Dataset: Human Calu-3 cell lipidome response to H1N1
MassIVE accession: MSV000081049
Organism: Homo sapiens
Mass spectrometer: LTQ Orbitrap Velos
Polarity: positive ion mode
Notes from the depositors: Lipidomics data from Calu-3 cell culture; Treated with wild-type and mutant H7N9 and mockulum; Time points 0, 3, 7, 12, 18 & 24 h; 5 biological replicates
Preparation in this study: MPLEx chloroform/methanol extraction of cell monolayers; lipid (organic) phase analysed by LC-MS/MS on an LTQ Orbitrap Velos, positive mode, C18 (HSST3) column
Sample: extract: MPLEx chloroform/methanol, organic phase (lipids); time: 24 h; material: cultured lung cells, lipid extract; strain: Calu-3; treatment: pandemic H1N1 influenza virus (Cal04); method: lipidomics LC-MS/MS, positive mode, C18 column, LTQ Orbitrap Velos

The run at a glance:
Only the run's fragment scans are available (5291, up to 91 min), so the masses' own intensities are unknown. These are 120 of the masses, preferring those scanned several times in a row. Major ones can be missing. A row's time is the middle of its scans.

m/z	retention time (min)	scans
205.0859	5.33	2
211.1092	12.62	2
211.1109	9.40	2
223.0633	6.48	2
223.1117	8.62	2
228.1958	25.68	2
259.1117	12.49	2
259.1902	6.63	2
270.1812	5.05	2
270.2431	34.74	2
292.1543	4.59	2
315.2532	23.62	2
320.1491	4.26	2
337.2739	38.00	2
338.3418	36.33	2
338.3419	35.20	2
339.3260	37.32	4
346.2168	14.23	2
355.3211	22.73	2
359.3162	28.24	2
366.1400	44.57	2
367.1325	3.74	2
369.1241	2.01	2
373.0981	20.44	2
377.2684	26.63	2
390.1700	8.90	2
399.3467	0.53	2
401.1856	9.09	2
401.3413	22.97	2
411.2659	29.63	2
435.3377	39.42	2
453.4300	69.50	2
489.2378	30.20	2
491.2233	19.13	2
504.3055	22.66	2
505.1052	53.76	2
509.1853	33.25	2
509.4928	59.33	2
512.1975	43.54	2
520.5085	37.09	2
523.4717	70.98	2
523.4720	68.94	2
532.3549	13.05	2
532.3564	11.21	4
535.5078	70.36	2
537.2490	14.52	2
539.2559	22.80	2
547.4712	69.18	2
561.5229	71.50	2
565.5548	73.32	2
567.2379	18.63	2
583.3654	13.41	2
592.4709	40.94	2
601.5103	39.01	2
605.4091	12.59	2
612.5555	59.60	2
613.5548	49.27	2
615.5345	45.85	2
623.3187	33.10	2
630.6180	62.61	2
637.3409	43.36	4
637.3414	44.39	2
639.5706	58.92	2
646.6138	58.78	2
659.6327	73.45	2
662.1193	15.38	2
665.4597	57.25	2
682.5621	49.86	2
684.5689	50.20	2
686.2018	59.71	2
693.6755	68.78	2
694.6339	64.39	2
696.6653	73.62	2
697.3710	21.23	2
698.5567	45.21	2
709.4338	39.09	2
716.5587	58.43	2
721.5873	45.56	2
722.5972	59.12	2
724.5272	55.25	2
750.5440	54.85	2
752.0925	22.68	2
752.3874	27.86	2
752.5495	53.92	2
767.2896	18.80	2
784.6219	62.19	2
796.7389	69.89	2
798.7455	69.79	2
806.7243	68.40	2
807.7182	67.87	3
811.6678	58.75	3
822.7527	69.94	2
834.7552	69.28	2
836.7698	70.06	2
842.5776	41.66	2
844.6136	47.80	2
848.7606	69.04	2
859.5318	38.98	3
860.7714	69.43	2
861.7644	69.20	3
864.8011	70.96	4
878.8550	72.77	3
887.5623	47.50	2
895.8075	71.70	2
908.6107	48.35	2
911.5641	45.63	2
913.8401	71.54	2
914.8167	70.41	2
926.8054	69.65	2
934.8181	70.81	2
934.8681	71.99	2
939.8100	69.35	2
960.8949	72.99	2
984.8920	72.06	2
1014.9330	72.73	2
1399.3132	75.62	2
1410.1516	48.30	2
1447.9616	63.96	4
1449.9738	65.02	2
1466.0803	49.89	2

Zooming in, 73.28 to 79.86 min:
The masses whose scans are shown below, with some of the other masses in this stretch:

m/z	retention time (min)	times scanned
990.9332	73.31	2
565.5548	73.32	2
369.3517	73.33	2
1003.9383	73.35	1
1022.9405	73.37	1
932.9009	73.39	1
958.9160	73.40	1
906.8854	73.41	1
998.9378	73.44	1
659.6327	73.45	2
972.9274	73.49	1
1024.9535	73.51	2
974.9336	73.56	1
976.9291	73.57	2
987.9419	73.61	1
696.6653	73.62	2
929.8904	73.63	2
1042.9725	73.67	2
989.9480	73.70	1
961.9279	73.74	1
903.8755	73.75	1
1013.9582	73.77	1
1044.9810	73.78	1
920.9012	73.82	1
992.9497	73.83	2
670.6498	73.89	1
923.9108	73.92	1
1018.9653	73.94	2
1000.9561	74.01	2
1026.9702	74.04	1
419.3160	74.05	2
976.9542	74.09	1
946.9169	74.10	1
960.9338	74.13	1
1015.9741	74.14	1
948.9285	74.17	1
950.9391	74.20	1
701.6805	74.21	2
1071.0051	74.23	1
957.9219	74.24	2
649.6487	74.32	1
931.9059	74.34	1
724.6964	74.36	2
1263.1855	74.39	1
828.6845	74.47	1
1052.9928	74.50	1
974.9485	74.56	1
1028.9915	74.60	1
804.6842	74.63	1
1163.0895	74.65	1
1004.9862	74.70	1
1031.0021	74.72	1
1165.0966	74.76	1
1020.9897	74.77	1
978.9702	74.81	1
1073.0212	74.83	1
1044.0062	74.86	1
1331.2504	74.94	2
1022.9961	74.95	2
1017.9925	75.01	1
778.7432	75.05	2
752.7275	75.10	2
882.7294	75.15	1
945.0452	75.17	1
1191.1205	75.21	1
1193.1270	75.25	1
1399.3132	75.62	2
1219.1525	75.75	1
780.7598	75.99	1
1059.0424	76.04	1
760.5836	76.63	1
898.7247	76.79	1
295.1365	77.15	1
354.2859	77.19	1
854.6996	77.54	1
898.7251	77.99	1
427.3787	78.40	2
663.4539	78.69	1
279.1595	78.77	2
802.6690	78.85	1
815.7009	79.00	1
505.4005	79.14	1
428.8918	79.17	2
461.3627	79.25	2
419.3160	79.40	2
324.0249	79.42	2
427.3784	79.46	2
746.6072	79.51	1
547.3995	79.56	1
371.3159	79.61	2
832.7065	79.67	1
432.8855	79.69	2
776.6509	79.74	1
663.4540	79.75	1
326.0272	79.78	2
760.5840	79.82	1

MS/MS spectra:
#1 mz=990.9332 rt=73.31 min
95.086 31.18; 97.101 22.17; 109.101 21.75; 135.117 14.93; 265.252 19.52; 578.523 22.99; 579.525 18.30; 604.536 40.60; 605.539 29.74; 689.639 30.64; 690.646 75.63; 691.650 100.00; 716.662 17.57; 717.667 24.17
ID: Low-mass fragments fit 135.117 C10H15+, 109.101 C8H13+, 97.101 C7H13+, 95.086 C7H11+. No confident formula. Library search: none.

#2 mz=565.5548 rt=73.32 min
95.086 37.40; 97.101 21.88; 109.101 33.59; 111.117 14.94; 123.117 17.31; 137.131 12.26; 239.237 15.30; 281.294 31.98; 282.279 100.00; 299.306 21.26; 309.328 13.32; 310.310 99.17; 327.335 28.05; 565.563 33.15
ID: Low-mass fragments fit 123.117 C9H15+, 111.117 C8H15+, 109.101 C8H13+, 97.101 C7H13+, 95.086 C7H11+. No confident formula. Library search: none.

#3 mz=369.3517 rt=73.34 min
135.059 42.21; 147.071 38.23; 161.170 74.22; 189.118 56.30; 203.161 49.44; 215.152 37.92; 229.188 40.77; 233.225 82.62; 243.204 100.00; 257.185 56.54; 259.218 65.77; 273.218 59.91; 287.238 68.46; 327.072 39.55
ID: Ion formula C27H45+; adduct and structure open. A better scan would help confirm this. Some main peaks are unassigned, so the spectrum may be mixed.

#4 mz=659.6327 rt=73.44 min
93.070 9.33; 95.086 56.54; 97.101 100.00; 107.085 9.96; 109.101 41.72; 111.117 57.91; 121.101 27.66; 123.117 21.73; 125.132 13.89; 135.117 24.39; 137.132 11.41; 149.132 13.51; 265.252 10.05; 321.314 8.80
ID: Formula candidates: C44H83O3+, score 0.80. If C44H83O3+: assigned product ions: 321.314 C22H41O+, 265.252 C18H33O+, 149.132 C11H17+, 137.132 C10H17+, 135.117 C10H15+, 125.132 C9H17+, 123.117 C9H15+, 121.101 C9H13+, 111.117 C8H15+, 109.101 C8H13+, 107.085 C8H11+, 97.101 C7H13+, 95.086 C7H11+, 93.070 C7H9+. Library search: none.

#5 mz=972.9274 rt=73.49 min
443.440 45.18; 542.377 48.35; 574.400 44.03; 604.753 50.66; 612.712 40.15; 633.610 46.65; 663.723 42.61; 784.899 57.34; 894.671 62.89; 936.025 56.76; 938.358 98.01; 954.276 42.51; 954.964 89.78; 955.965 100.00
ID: Tentative composition C63H122NO5+. A better scan would help confirm this.

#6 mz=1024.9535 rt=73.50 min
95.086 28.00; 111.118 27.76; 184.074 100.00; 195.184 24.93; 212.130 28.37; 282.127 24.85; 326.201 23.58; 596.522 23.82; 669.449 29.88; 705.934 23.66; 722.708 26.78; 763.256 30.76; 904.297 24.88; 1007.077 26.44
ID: Low-mass fragments fit 111.118 C8H15+, 95.086 C7H11+. No confident formula. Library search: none.

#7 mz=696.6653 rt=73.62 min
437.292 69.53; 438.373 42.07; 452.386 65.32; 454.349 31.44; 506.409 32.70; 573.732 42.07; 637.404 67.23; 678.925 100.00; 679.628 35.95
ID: Tentative composition C47H86NO2+. A better scan would help confirm this.

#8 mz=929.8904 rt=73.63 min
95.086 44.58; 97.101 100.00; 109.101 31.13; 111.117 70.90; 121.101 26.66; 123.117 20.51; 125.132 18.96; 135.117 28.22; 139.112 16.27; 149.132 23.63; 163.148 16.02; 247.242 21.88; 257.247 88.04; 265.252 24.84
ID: Likely formula C61H116O5 ([M+H]+, ion C61H117O5+).
Fragment ions:
  m/z 95.086 C7H11+
  m/z 97.101 C7H13+
  m/z 109.101 C8H13+
  m/z 111.117 C8H15+
  m/z 121.101 C9H13+
  m/z 123.117 C9H15+
  m/z 125.132 C9H17+
  m/z 135.117 C10H15+
  m/z 139.112 C9H15O+
  m/z 149.132 C11H17+
  m/z 163.148 C12H19+
  m/z 247.242 C18H31+
  m/z 257.247 C16H33O2+
  m/z 265.252 C18H33O+

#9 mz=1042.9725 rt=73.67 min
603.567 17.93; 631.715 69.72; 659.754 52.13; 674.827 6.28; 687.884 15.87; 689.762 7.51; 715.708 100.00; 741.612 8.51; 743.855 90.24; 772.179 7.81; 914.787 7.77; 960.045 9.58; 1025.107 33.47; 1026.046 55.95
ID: Tentative composition C67H128NO6+.

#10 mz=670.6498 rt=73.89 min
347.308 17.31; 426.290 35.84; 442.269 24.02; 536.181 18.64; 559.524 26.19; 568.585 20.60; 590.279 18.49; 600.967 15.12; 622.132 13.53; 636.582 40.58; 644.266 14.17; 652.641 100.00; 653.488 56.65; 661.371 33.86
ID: Tentative composition C45H84NO2+.

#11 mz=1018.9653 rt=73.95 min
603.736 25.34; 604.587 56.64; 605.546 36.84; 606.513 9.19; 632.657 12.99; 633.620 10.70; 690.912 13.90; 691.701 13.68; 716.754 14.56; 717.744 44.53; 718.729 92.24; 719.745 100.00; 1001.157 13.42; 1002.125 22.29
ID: Tentative composition C65H126NO6+. The selected precursor is its M+2 isotope peak.

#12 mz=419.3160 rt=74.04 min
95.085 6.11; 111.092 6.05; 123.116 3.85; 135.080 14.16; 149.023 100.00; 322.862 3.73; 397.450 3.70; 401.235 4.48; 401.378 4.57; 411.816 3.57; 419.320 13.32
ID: Likely formula C26H42O4 ([M+H]+, ion C26H43O4+). Class: Benzene and substituted derivatives.
Fragment ions:
  m/z 95.085 C7H11+
  m/z 135.080 C9H11O+
  m/z 149.023 C8H5O3+
  m/z 419.320 precursor
Chance of each structure for C26H42O4 [M+H]+:
  Diisononyl phthalate, CC(C)CCCCCCOC(=O)c1ccccc1C(=O)OCCCCCCC(C)C 0.18
  Octyl decyl phthalate, CCCCCCCCCCOC(=O)c1ccccc1C(=O)OCCCCCCCC 0.06
  1-O-dodecyl 2-O-(4-methylpentyl) benzene-1,2-dicarboxylate, CCCCCCCCCCCCOC(=O)c1ccccc1C(=O)OCCCC(C)C 0.04
  Dinonyl phthalate, CCCCCCCCCOC(=O)c1ccccc1C(=O)OCCCCCCCCC 0.04
  Di(2-nonyl) phthalate, CCCCCCCC(C)OC(=O)c1ccccc1C(=O)OC(C)CCCCCCC 0.03
  something else 0.65

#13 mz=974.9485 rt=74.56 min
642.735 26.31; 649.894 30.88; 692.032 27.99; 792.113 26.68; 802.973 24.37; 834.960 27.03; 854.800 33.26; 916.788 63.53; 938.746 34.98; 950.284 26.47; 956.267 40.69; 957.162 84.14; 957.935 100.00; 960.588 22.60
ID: Tentative composition C63H124NO5+. This ion alone may not settle the call.

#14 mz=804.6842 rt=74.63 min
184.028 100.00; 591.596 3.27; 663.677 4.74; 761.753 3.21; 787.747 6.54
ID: Tentative composition C46H95NO7P+. A better scan would help confirm this.
Fragment ions:
  m/z 184.028 C8H9O3P+•

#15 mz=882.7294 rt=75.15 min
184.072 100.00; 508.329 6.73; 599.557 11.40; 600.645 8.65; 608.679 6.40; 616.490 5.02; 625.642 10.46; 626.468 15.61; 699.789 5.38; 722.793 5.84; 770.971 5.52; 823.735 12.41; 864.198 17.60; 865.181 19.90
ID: ether phosphatidylcholine; PC O-44:3; C52H100NO7P; [M+H]+.
Fragment ions:
  m/z 600.645 C42H82N+
  m/z 626.468 C36H67O6P+•

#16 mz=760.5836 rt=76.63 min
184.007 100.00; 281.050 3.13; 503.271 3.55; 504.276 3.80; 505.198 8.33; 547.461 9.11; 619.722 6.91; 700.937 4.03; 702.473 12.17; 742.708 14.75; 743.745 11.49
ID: Ion formula C42H83NO8P+; adduct and structure open.

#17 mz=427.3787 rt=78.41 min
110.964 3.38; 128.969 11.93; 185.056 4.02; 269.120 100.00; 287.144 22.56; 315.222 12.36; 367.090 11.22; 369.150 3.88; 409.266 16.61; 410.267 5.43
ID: Ion formula C26H51O4+; adduct and structure open. A better scan would help confirm this. Some main peaks are unassigned, so the spectrum may be mixed.

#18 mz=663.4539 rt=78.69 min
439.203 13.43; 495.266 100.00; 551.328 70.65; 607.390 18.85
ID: Likely Tris(2,4-di-tert-butylphenyl)phosphate, CC(C)(C)c1ccc(OP(=O)(Oc2ccc(C(C)(C)C)cc2C(C)(C)C)Oc2ccc(C(C)(C)C)cc2C(C)(C)C)c(C(C)(C)C)c1 (C42H63O4P, [M+H]+). Class: Organic phosphoric acids and derivatives.
Fragment ions:
  m/z 439.203 C26H32O4P+
  m/z 495.266 C30H40O4P+
  m/z 551.328 C34H48O4P+
  m/z 607.390 C38H56O4P+ loss of C4H8
Chance of each structure for C42H63O4P [M+H]+:
  Tris(2,4-di-tert-butylphenyl)phosphate, CC(C)(C)c1ccc(OP(=O)(Oc2ccc(C(C)(C)C)cc2C(C)(C)C)Oc2ccc(C(C)(C)C)cc2C(C)(C)C)c(C(C)(C)C)c1 0.80
  tris(3,5-ditert-butylphenyl) phosphate, CC(C)(C)c1cc(OP(=O)(Oc2cc(C(C)(C)C)cc(C(C)(C)C)c2)Oc2cc(C(C)(C)C)cc(C(C)(C)C)c2)cc(C(C)(C)C)c1 0.04
  something else 0.16

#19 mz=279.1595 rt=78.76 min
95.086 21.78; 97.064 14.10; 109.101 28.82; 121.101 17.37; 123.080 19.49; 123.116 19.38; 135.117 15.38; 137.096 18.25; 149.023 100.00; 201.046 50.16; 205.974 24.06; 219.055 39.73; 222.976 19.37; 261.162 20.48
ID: Likely formula C16H22O4 ([M+H]+, ion C16H23O4+).
Fragment ions:
  m/z 95.086 C7H11+
  m/z 97.064 C6H9O+
  m/z 109.101 C8H13+
  m/z 121.101 C9H13+
  m/z 123.080 C8H11O+
  m/z 123.116 C9H15+
  m/z 135.117 C10H15+
  m/z 137.096 C9H13O+
  m/z 149.023 C8H5O3+

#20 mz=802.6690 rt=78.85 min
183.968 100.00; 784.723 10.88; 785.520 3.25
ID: Tentative composition C46H93NO7P+. A better scan would help confirm this. Some main peaks are unassigned, so the spectrum may be mixed.

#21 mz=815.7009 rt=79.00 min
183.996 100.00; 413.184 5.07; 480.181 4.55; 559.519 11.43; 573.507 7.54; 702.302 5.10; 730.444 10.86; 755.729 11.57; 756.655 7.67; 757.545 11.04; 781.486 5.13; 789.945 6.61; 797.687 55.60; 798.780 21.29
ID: Tentative composition C47H96N2O6P+. A better scan would help confirm this.

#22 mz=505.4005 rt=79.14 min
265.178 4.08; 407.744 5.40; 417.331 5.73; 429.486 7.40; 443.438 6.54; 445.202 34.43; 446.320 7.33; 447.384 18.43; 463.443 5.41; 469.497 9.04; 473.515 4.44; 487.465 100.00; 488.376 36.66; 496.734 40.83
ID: Tentative composition C30H53N2O4+. A better scan would help confirm this.

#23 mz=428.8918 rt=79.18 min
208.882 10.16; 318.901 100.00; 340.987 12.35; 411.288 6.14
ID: Ion formula C9H16Cl6O4P+; adduct and structure open. A better scan would help confirm this.

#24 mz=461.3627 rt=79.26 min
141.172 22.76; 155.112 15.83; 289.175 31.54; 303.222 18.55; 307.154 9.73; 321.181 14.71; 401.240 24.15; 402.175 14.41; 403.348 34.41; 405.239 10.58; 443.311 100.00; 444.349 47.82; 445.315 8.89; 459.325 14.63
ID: Tentative composition C29H49O4+. A better scan would help confirm this.

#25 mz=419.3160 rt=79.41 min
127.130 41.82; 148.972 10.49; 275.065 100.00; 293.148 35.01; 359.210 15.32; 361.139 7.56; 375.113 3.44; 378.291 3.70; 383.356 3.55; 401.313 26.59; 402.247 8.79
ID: Tentative composition C26H43O4+. A better scan would help confirm this. Some main peaks are unassigned, so the spectrum may be mixed.

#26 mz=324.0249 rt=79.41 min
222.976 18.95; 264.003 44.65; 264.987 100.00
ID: Neutral losses: C2H4O2 to 264.003. Formula candidates: C8H16KNO8P+, score 0.08. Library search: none.

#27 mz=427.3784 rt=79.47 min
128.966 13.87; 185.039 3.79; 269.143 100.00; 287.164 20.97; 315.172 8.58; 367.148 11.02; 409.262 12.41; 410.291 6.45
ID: Ion formula C26H51O4+; adduct and structure open. A better scan would help confirm this. Some main peaks are unassigned, so the spectrum may be mixed.

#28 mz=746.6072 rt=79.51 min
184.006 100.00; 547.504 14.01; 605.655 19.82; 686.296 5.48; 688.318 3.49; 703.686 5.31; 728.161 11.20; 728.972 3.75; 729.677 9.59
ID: Tentative composition C42H85NO7P+. A better scan would help confirm this.

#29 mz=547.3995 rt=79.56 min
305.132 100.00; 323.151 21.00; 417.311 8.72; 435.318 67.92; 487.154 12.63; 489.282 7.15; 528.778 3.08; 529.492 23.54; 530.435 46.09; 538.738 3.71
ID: Ion formula C33H55O6+; adduct and structure open. A better scan would help confirm this. Some main peaks are unassigned, so the spectrum may be mixed.

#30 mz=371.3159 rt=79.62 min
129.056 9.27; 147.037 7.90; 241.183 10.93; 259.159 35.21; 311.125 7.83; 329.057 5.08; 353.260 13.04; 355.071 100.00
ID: Ion formula C22H43O4+; adduct and structure open. A better scan would help confirm this. Some main peaks are unassigned, so the spectrum may be mixed.

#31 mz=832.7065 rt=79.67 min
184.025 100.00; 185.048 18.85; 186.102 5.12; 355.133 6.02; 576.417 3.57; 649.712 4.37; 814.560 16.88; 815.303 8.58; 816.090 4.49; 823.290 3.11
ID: Tentative composition C48H97NO7P+. The selected precursor is its M+2 isotope peak.

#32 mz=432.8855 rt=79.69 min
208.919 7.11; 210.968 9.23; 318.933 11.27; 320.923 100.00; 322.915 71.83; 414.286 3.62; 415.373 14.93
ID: Reads as inorganic or metal-containing ion. A better scan would help confirm this.

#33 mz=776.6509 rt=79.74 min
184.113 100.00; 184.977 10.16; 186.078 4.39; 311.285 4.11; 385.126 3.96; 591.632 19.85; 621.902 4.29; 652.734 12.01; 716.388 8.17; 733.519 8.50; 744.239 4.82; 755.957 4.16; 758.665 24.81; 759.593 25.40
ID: Tentatively the lipid PC O-36:0 (C44H90NO7P, [M+H]+). A better scan would help confirm this.
Fragment ions:
  m/z 184.113 C13H14N+

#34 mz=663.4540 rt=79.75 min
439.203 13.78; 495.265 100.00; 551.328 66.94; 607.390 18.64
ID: Likely Tris(2,4-di-tert-butylphenyl)phosphate, CC(C)(C)c1ccc(OP(=O)(Oc2ccc(C(C)(C)C)cc2C(C)(C)C)Oc2ccc(C(C)(C)C)cc2C(C)(C)C)c(C(C)(C)C)c1 (C42H63O4P, [M+H]+). Class: Organic phosphoric acids and derivatives.
Fragment ions:
  m/z 439.203 C26H32O4P+
  m/z 495.265 C30H40O4P+
  m/z 551.328 C34H48O4P+
  m/z 607.390 C38H56O4P+ loss of C4H8
Chance of each structure for C42H63O4P [M+H]+:
  Tris(2,4-di-tert-butylphenyl)phosphate, CC(C)(C)c1ccc(OP(=O)(Oc2ccc(C(C)(C)C)cc2C(C)(C)C)Oc2ccc(C(C)(C)C)cc2C(C)(C)C)c(C(C)(C)C)c1 0.80
  tris(3,5-ditert-butylphenyl) phosphate, CC(C)(C)c1cc(OP(=O)(Oc2cc(C(C)(C)C)cc(C(C)(C)C)c2)Oc2cc(C(C)(C)C)cc(C(C)(C)C)c2)cc(C(C)(C)C)c1 0.04
  something else 0.16

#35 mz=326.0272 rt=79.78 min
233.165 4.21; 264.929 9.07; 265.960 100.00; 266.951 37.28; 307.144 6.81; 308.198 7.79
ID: Reads as inorganic or metal-containing ion. A better scan would help confirm this.

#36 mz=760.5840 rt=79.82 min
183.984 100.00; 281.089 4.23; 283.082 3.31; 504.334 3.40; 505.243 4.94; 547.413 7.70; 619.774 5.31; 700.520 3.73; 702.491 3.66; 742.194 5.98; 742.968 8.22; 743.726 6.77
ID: Tentative composition C42H83NO8P+. A better scan would help confirm this. Some main peaks are unassigned, so the spectrum may be mixed.

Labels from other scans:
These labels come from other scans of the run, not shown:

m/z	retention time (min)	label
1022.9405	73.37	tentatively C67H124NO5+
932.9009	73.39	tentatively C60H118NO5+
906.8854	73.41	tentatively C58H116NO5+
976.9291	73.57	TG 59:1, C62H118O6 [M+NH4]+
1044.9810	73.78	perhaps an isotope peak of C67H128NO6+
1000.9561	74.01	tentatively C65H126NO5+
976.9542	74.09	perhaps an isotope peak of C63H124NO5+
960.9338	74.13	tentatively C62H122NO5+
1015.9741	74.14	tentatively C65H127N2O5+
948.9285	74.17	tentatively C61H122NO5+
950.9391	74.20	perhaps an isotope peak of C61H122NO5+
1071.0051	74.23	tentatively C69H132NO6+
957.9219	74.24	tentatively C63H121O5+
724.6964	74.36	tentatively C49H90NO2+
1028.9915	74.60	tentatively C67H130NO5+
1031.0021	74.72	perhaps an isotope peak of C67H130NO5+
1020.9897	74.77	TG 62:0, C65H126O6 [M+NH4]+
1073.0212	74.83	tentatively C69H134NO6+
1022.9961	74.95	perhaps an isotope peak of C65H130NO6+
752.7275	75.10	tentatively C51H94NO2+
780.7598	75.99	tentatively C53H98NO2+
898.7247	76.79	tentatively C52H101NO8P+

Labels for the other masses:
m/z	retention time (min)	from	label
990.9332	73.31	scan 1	unknown
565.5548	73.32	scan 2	unknown
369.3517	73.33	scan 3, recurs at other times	probably C27H45+ (the spectrum may be mixed) (perhaps background, or a peak's tail)
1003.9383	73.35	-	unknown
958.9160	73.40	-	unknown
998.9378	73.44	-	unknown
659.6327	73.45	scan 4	unknown
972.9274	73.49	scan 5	tentatively C63H122NO5+
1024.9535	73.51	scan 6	unknown
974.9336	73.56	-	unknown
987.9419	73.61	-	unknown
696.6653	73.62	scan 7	tentatively C47H86NO2+
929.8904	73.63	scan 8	probably C61H116O5 [M+H]+
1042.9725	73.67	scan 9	tentatively C67H128NO6+
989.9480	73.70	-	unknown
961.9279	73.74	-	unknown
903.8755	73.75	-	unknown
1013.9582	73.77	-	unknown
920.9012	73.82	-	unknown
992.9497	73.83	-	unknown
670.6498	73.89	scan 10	tentatively C45H84NO2+
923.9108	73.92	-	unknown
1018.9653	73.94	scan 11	perhaps an isotope peak of C65H126NO6+
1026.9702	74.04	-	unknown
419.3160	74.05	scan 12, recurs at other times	probably C26H42O4 [M+H]+ (perhaps background, or a peak's tail)
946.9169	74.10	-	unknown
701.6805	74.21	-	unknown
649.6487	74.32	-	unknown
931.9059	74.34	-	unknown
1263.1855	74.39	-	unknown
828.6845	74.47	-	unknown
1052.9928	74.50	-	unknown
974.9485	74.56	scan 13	tentatively C63H124NO5+
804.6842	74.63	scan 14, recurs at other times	tentatively C46H95NO7P+ (perhaps background, or a peak's tail)
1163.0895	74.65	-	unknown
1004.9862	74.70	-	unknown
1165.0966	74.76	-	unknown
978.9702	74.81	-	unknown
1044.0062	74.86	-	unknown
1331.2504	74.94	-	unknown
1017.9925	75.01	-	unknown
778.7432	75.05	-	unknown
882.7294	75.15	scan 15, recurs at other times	PC O-44:3, C52H100NO7P [M+H]+ (perhaps background, or a peak's tail)
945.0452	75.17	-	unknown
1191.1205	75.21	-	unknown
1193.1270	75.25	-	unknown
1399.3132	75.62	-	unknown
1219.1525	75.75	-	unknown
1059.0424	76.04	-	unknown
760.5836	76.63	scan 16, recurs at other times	C42H83NO8P+ (perhaps background, or a peak's tail)
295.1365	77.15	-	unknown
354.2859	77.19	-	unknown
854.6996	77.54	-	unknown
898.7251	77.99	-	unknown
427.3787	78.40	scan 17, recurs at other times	probably C26H51O4+ (the spectrum may be mixed) (perhaps background, or a peak's tail)
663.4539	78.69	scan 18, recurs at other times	likely Tris(2,4-di-tert-butylphenyl)phosphate, C42H63O4P [M+H]+, usually a lab contaminant (perhaps background, or a peak's tail)
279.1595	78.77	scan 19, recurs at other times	probably C16H22O4 [M+H]+ (perhaps background, or a peak's tail)
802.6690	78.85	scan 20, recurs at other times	tentatively C46H93NO7P+ (the spectrum may be mixed) (perhaps background, or a peak's tail)
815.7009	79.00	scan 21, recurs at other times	tentatively C47H96N2O6P+ (perhaps background, or a peak's tail)
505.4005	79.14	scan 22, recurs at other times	tentatively C30H53N2O4+ (perhaps background, or a peak's tail)
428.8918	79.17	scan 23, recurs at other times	probably C9H16Cl6O4P+ (perhaps background, or a peak's tail)
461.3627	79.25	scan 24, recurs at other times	tentatively C29H49O4+ (perhaps background, or a peak's tail)
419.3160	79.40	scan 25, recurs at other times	tentatively C26H43O4+ (the spectrum may be mixed) (perhaps background, or a peak's tail)
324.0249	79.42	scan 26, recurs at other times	unknown (perhaps background, or a peak's tail)
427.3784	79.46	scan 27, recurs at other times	probably C26H51O4+ (the spectrum may be mixed) (perhaps background, or a peak's tail)
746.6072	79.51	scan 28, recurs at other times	tentatively C42H85NO7P+ (perhaps background, or a peak's tail)
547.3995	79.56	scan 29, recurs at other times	probably C33H55O6+ (the spectrum may be mixed) (perhaps background, or a peak's tail)
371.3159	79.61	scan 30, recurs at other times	probably C22H43O4+ (the spectrum may be mixed) (perhaps background, or a peak's tail)
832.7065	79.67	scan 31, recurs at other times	perhaps an isotope peak of C48H97NO7P+ (perhaps background, or a peak's tail)
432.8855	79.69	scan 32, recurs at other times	probably an inorganic or metal-containing ion (perhaps background, or a peak's tail)
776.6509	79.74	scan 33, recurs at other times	tentatively PC O-36:0, C44H90NO7P [M+H]+ (perhaps background, or a peak's tail)
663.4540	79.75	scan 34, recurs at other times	likely Tris(2,4-di-tert-butylphenyl)phosphate, C42H63O4P [M+H]+, usually a lab contaminant (perhaps background, or a peak's tail)
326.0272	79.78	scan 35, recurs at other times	probably an inorganic or metal-containing ion (perhaps background, or a peak's tail)
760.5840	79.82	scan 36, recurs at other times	tentatively C42H83NO8P+ (the spectrum may be mixed) (perhaps background, or a peak's tail)